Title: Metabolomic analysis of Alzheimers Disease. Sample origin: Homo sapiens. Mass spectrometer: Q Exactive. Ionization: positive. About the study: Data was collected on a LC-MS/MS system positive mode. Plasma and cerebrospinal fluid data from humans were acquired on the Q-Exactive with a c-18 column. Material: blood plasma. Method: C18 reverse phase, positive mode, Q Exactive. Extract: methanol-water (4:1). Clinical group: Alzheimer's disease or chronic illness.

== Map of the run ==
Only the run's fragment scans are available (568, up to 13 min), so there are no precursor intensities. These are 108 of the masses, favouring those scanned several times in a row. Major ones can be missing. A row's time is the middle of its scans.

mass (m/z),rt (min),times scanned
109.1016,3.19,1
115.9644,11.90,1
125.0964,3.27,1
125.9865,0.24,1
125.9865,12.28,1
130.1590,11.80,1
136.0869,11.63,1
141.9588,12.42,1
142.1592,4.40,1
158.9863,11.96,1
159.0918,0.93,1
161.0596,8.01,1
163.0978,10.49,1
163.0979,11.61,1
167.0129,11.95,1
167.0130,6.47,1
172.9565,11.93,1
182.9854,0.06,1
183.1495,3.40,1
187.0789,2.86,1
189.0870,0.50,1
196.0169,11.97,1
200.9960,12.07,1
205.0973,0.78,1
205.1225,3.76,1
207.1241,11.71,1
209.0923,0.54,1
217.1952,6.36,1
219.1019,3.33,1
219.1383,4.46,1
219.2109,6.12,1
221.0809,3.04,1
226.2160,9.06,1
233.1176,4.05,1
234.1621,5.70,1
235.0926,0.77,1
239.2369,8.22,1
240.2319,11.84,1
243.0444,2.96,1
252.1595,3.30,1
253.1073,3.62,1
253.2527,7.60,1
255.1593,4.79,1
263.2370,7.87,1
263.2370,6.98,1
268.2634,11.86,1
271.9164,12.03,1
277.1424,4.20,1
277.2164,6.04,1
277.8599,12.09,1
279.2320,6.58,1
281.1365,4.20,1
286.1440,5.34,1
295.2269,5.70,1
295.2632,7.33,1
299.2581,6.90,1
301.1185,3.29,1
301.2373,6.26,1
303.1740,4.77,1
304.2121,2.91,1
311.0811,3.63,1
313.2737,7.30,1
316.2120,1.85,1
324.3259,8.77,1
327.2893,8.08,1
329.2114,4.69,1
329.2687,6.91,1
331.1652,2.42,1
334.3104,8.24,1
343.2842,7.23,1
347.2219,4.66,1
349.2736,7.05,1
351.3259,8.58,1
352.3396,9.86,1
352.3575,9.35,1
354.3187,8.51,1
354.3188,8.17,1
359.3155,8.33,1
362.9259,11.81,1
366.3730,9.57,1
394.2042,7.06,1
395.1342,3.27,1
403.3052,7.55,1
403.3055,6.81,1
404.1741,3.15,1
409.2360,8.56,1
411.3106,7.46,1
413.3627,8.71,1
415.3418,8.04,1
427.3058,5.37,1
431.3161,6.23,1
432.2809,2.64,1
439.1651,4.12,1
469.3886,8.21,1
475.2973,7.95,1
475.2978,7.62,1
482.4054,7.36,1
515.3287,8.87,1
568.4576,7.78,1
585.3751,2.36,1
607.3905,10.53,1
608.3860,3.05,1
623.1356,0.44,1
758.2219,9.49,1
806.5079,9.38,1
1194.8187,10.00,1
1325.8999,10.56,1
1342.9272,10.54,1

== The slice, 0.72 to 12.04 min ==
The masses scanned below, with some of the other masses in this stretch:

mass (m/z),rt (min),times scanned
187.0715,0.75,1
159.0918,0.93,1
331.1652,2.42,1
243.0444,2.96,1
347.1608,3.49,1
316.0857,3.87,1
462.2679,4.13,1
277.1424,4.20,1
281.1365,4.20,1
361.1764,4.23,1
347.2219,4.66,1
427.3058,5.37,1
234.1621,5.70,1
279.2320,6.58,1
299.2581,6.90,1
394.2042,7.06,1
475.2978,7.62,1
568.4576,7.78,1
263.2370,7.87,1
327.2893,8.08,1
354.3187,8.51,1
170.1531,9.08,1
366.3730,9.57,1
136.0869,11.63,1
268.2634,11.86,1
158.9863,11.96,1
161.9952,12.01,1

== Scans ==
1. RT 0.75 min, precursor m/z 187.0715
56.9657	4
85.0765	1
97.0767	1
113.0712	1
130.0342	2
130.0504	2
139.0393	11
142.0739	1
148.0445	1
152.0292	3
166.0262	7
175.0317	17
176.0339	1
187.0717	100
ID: Best ion formula, uncertain: C7H11N2O4+. The call may need more than this one scan.

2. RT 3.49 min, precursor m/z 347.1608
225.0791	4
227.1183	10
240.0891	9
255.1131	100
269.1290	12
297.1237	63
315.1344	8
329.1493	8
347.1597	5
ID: Ion C18H23N2O5+, likely [M+H]+ of C18H22N2O5; structure open. Estimated probability 0.82.
Annotated peaks:
  347.1597: C18H23N2O5+ (precursor)
  315.1344: C17H19N2O4+
  297.1237: C17H17N2O3+
  269.1290: C16H17N2O2+
  255.1131: C15H15N2O2+
  227.1183: C14H15N2O+

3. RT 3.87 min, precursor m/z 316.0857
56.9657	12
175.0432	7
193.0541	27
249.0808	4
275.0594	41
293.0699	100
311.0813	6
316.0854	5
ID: Probably not a sample metabolite as such: calcium adduct ion, CaC15H18NO4+. Estimated probability 0.67.

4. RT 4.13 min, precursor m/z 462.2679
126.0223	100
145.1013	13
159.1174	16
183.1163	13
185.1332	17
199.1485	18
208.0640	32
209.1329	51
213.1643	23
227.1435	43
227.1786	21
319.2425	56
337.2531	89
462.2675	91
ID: Best ion formula, uncertain: C26H40NO4S+. Estimated probability 0.64.
Annotated peaks:
  462.2675: C26H40NO4S+ (precursor)
  337.2531: C24H33O+
  319.2425: C24H31+
  227.1435: C16H19O+
  213.1643: C16H21+
  209.1329: C16H17+
  208.0640: C7H14NO4S+
  199.1485: C15H19+
  185.1332: C14H17+
  159.1174: C12H15+
  145.1013: C11H13+
  126.0223: C2H8NO3S+

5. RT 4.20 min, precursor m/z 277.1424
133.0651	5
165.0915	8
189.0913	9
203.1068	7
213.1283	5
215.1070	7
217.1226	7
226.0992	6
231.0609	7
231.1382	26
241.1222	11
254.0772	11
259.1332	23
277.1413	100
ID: Mass differences fit H2O to 259.1332, 2 H2O to 241.1222, CH2O2 to 231.1382, C2H4O2 to 217.1226.

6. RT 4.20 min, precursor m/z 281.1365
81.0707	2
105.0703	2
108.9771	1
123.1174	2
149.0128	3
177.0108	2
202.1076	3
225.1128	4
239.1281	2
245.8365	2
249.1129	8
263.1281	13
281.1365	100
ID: Best ion formula, uncertain: C13H22NaO5+. This ion alone may not settle the call.

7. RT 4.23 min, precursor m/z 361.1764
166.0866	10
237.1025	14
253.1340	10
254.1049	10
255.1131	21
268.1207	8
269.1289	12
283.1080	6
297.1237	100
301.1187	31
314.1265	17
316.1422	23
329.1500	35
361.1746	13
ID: Ion C19H25N2O5+, likely [M+H]+ of C19H24N2O5; structure open. Estimated probability 0.87.
Annotated peaks:
  361.1746: C19H25N2O5+ (precursor)
  329.1500: C18H21N2O4+
  316.1422: C17H20N2O4+•
  314.1265: C17H18N2O4+•
  301.1187: C16H17N2O4+
  297.1237: C17H17N2O3+
  283.1080: C16H15N2O3+
  269.1289: C16H17N2O2+
  255.1131: C15H15N2O2+
  253.1340: C16H17N2O+
  166.0866: C9H12NO2+

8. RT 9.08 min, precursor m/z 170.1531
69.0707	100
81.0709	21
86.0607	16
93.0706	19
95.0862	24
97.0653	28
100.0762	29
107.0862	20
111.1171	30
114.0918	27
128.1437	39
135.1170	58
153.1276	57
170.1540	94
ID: Mass differences fit NH3 to 153.1276, H2O + NH3 to 135.1170, C2H2O to 128.1437, C4H8 to 114.0918. Low-mass fragments fit 153.1276 C10H17O+, 128.1437 C8H18N+, 114.0918 C6H12NO+, 111.1171 C8H15+, 100.0762 C5H10NO+, 97.0653 C6H9O+, 95.0862 C7H11+, 86.0607 C4H8NO+, 69.0707 C5H9+.

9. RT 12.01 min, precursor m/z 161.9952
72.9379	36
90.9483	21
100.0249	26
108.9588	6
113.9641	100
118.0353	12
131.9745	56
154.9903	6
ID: Reads as inorganic or metal-containing ion. Estimated probability 0.80.

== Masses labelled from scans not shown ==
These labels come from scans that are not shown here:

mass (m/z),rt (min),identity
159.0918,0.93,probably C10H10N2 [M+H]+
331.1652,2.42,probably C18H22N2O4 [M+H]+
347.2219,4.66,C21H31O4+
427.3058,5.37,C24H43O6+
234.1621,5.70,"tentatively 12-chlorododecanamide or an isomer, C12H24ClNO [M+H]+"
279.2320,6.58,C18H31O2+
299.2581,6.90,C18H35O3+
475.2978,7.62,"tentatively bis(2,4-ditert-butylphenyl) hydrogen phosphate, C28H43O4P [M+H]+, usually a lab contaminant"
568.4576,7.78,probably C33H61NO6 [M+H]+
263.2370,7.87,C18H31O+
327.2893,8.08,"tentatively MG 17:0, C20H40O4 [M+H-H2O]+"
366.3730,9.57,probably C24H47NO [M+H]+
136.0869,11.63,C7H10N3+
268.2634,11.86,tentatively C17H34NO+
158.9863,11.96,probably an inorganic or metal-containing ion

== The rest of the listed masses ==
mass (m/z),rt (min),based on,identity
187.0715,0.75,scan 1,tentatively C7H11N2O4+
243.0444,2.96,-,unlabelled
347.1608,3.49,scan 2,probably C18H22N2O5 [M+H]+
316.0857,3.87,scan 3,probably a calcium adduct ion
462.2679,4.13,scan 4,tentatively C26H40NO4S+
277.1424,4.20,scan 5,unlabelled
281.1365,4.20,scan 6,tentatively C13H22NaO5+
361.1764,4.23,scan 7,probably C19H24N2O5 [M+H]+
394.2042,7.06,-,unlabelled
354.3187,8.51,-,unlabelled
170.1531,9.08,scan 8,unlabelled
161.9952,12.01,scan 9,probably an inorganic or metal-containing ion